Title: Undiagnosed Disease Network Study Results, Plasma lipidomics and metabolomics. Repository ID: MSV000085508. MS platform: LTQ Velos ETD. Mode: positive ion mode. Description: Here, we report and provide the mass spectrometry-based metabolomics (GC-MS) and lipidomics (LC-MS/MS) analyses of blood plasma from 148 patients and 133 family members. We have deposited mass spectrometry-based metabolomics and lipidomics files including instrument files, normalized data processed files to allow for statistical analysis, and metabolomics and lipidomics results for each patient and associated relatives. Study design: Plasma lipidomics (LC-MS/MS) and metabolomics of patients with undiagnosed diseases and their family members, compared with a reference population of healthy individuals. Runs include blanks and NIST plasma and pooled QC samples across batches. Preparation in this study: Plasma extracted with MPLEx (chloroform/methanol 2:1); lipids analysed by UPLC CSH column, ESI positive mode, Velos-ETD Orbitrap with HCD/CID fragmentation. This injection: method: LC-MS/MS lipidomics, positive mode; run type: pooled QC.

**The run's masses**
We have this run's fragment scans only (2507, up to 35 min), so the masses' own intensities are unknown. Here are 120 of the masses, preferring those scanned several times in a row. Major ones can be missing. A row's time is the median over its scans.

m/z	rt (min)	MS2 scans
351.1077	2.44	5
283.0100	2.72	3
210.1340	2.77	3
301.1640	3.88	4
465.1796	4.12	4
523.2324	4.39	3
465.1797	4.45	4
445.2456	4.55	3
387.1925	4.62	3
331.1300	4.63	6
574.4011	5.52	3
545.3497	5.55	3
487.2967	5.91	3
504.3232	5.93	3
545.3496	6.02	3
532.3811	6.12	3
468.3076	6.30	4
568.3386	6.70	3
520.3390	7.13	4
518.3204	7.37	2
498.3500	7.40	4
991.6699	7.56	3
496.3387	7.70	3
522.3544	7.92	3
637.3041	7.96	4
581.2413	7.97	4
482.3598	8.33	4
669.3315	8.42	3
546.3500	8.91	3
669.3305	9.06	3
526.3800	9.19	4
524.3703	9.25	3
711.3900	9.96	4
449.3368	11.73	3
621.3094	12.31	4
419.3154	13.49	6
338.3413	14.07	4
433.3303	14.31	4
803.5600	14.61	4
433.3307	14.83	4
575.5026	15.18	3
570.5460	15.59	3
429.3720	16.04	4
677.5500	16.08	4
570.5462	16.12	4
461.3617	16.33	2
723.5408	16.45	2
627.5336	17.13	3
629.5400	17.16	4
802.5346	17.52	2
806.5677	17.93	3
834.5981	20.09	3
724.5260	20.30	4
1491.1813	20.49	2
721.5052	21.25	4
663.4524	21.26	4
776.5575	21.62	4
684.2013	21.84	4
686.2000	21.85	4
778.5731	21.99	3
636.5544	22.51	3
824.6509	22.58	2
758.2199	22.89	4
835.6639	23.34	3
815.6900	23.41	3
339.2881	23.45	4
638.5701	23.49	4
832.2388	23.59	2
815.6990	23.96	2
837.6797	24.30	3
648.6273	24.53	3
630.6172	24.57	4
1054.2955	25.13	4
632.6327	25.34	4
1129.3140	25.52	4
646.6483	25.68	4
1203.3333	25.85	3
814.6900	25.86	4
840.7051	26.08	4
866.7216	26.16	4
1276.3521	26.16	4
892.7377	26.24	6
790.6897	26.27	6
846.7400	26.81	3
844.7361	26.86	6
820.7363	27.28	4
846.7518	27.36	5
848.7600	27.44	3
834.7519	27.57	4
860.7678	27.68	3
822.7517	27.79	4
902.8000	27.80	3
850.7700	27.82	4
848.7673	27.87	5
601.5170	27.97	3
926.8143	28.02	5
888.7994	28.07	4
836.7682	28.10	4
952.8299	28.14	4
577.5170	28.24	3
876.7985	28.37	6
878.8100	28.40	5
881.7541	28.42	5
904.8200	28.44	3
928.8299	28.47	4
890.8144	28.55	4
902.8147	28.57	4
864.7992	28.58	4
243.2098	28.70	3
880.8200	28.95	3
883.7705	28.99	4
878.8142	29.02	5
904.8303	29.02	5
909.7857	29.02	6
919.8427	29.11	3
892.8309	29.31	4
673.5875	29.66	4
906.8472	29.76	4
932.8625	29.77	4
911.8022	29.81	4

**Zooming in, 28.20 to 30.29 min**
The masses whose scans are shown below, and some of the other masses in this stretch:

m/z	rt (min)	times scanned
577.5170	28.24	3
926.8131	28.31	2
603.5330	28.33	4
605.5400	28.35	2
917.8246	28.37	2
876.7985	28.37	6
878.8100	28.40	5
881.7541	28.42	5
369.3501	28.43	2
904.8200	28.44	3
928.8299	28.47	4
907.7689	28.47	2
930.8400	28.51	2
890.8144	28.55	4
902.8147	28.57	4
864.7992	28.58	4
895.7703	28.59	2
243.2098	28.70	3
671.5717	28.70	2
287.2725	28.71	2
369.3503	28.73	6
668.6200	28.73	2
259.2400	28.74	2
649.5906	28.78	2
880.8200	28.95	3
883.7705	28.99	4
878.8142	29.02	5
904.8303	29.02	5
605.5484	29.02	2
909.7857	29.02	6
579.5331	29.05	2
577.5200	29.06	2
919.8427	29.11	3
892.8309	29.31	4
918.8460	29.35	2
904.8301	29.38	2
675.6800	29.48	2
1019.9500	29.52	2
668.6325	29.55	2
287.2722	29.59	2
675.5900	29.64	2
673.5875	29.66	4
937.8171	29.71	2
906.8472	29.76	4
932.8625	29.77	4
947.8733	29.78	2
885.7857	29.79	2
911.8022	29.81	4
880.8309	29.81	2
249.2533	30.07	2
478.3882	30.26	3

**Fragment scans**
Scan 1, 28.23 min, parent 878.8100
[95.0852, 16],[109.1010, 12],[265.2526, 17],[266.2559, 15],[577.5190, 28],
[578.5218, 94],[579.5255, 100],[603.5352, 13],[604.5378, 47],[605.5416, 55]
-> Tentative composition C55H106NO6+. What was isolated is the M+2 isotope of that ion.

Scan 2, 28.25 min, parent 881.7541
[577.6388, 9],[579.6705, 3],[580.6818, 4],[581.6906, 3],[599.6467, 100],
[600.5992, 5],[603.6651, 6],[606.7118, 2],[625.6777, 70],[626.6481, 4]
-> C55H102NaO6+; most likely C55H102O6 as [M+Na]+. No structure assigned. Estimated probability 0.90. Class: Glycerolipids. A better scan would help confirm this.

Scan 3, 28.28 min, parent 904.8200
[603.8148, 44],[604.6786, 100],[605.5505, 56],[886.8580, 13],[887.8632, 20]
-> Tentative composition C57H108NO6+. What was isolated is the M+2 isotope of that ion.

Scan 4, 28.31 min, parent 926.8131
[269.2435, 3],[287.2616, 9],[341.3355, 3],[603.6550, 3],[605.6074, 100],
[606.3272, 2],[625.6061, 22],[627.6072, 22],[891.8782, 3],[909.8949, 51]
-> Tentative composition C59H108NO6+. Estimated probability 0.74.
Peaks:
- 627.6072 = C43H79O2+

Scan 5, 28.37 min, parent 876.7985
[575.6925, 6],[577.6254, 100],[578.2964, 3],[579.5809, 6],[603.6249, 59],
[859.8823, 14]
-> Comes out with scan 2, and the two masses fit one molecule, C55H102O6, as [M+Na]+ there and [M+NH4]+ here. So this ion is probably C55H106NO6+.
Peaks:
- 577.6254 = C40H81O+

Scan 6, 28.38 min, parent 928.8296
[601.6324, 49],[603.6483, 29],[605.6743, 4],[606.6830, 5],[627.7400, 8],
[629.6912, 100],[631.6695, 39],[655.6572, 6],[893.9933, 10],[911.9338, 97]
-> Tentative composition C59H110NO6+. A better scan would help confirm this.

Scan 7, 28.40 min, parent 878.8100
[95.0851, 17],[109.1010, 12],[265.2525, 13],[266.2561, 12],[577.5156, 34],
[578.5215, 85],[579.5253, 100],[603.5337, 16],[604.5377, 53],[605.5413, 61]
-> By mass alone: 109.1010 C8H13+, 95.0851 C7H11+. Formula: undetermined. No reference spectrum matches.

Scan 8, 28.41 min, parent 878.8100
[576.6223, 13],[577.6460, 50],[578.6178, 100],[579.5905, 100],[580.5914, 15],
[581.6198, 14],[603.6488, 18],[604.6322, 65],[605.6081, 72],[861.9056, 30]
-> Tentative composition C55H106NO6+. What was isolated is the M+2 isotope of that ion.

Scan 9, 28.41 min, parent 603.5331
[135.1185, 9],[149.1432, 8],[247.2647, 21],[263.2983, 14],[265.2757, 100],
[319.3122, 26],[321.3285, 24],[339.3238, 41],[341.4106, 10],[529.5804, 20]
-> Composition C39H71O4+; not identified further. A better scan would help confirm this.

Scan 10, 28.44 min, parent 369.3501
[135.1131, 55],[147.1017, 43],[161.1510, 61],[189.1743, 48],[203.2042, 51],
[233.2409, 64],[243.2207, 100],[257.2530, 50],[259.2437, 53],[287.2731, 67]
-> Tentative composition C27H45+. A better scan would help confirm this. Much of the strong signal is not assigned to this ion.

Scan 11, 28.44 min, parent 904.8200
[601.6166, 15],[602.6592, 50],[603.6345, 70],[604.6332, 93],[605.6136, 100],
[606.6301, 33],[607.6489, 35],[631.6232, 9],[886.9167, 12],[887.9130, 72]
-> Composition C57H108NO6+; not identified further. What was isolated is the M+2 isotope of that ion.

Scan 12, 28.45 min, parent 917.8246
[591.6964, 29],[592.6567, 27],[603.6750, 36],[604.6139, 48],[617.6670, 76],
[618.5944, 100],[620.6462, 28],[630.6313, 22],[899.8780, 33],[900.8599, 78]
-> Tentative composition C57H109N2O6+. Another ion of the same compound would help confirm this.

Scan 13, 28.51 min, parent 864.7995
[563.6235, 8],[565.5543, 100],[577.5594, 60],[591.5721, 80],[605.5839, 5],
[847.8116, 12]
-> Tentative composition C54H106NO6+.
Peaks:
- 605.5839 = C40H77O3+
- 591.5721 = C39H75O3+
- 565.5543 = C37H73O3+

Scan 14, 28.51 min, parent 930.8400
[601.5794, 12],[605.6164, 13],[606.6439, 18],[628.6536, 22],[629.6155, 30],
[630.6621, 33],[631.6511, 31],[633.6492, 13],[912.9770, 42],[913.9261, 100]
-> Tentative composition C59H110NO6+. What was isolated is the M+2 isotope of that ion.

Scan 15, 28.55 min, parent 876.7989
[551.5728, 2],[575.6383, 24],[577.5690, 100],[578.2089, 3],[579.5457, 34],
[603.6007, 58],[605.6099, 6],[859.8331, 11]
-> This mass peaks at the same time as that of scan 2, and together they fit one molecule, C55H102O6, as [M+Na]+ there and [M+NH4]+ here. That would make the ion C55H106NO6+.

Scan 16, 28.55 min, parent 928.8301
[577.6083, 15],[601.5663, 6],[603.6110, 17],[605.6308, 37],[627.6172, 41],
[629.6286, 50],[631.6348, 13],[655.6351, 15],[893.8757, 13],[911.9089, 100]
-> Tentative composition C59H110NO6+. A better scan would help confirm this.

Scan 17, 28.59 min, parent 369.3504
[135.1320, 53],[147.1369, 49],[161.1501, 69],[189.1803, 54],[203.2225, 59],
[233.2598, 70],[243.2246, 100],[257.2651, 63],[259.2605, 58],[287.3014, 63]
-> Composition C27H45+; not identified further. A better scan would help confirm this. Much of the strong signal is not assigned to this ion.

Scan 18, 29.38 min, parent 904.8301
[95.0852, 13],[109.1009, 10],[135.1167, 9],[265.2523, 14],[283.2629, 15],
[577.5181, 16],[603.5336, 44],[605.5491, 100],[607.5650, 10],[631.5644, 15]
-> Lipid: TG 54:2 (C57H106O6, [M+NH4]+).
Peaks:
- 631.5644 = C41H75O4+
- 607.5650 = C39H75O4+
- 605.5491 = C39H73O4+
- 603.5336 = C39H71O4+
- 577.5181 = C37H69O4+
- 283.2629 = C18H35O2+
- 265.2523 = C18H33O+
- 135.1167 = C10H15+
- 109.1009 = C8H13+
- 95.0852 = C7H11+

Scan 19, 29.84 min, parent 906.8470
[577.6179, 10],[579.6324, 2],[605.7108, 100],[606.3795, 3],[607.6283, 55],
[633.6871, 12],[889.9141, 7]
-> Tentative composition C57H112NO6+. A better scan would help confirm this. Much of the strong signal is not assigned to this ion.

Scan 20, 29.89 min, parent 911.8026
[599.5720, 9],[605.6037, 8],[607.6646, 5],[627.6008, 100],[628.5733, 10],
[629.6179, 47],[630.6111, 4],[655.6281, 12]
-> Composition C57H108NaO6+; not identified further. A better scan would help confirm this.

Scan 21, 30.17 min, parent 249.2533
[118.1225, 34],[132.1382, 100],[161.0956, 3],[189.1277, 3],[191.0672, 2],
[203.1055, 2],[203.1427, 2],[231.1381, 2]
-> By mass alone: 132.1382 C7H18NO+, 118.1225 C6H16NO+. Formula: undetermined. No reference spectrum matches.

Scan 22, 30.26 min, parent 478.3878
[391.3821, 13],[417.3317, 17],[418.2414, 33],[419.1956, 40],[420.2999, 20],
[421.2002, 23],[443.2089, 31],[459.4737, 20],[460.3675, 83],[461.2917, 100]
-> Tentative composition C29H52NO4+.

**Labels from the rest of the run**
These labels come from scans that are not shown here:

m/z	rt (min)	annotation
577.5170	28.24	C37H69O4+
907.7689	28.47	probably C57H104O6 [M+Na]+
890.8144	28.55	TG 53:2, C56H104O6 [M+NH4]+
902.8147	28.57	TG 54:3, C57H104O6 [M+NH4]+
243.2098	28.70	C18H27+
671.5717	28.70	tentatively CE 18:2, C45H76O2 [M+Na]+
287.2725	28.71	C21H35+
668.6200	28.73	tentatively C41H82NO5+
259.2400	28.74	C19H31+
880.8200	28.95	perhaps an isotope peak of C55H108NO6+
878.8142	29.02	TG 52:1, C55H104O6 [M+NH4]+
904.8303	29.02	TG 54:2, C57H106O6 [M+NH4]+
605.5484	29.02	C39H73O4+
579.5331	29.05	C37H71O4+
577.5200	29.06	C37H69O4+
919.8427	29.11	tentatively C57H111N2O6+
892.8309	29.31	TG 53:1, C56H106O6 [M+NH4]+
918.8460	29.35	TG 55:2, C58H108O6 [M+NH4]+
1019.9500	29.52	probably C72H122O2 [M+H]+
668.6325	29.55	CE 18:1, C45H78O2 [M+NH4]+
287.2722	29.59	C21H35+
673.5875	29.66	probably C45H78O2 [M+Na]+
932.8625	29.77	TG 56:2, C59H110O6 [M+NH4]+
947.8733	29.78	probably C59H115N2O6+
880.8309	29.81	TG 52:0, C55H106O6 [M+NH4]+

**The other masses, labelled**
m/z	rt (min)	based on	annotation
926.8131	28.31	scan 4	tentatively C59H108NO6+
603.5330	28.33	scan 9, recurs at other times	probably C39H71O4+ (perhaps background, or a peak's tail)
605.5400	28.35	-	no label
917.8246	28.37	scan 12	tentatively C57H109N2O6+
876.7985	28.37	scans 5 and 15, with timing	probably [M+NH4]+ of the molecule that gives 881.7541 (C55H102O6)
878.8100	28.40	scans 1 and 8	perhaps an isotope peak of C55H106NO6+
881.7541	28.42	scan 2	probably C55H102O6 [M+Na]+
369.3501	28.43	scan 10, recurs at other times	tentatively C27H45+ (the spectrum may be mixed) (perhaps background, or a peak's tail)
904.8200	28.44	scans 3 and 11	perhaps an isotope peak of C57H108NO6+
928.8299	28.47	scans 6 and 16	tentatively C59H110NO6+
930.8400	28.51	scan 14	perhaps an isotope peak of C59H110NO6+
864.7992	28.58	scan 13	tentatively C54H106NO6+
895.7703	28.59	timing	probably [M+Na]+ of the molecule that gives 890.8144 (TG 53:2)
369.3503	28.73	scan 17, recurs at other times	probably C27H45+ (the spectrum may be mixed) (perhaps background, or a peak's tail)
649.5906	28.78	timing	probably [M+H]+ of the molecule that gives 671.5717 (tentatively CE 18:2)
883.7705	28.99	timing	probably [M+Na]+ of the molecule that gives 878.8142 (TG 52:1)
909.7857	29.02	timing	probably [M+Na]+ of the molecule that gives 904.8303 (TG 54:2)
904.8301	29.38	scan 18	TG 54:2, C57H106O6 [M+NH4]+
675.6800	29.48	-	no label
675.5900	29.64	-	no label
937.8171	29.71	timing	probably [M+Na]+ of the molecule that gives 932.8625 (TG 56:2)
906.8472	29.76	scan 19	tentatively C57H112NO6+ (the spectrum may be mixed)
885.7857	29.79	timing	probably [M+Na]+ of the molecule that gives 880.8309 (TG 52:0)
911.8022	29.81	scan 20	probably C57H108NaO6+
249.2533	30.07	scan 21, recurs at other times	no label (perhaps background, or a peak's tail)
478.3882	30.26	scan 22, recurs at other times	tentatively C29H52NO4+ (perhaps background, or a peak's tail)

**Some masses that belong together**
- At 28.42 min, 2 masses probably come from one molecule, C55H102O6: 881.7541 [M+Na]+ and 876.7985 [M+NH4]+.
- At 28.55 min, 2 masses probably come from one molecule, TG 53:2 (C56H104O6): 890.8144 [M+NH4]+ and 895.7703 [M+Na]+.
- At 28.70 min, 2 masses probably come from one molecule, tentatively CE 18:2 (C45H76O2): 671.5717 [M+Na]+ and 649.5906 [M+H]+.
- At 29.02 min, 2 masses probably come from one molecule, TG 52:1 (C55H104O6): 878.8142 [M+NH4]+ and 883.7705 [M+Na]+.
- At 29.02 min, 2 masses probably come from one molecule, TG 54:2 (C57H106O6): 904.8303 [M+NH4]+ and 909.7857 [M+Na]+.
- At 29.77 min, 2 masses probably come from one molecule, TG 56:2 (C59H110O6): 932.8625 [M+NH4]+ and 937.8171 [M+Na]+.
- At 29.81 min, 2 masses probably come from one molecule, TG 52:0 (C55H106O6): 880.8309 [M+NH4]+ and 885.7857 [M+Na]+.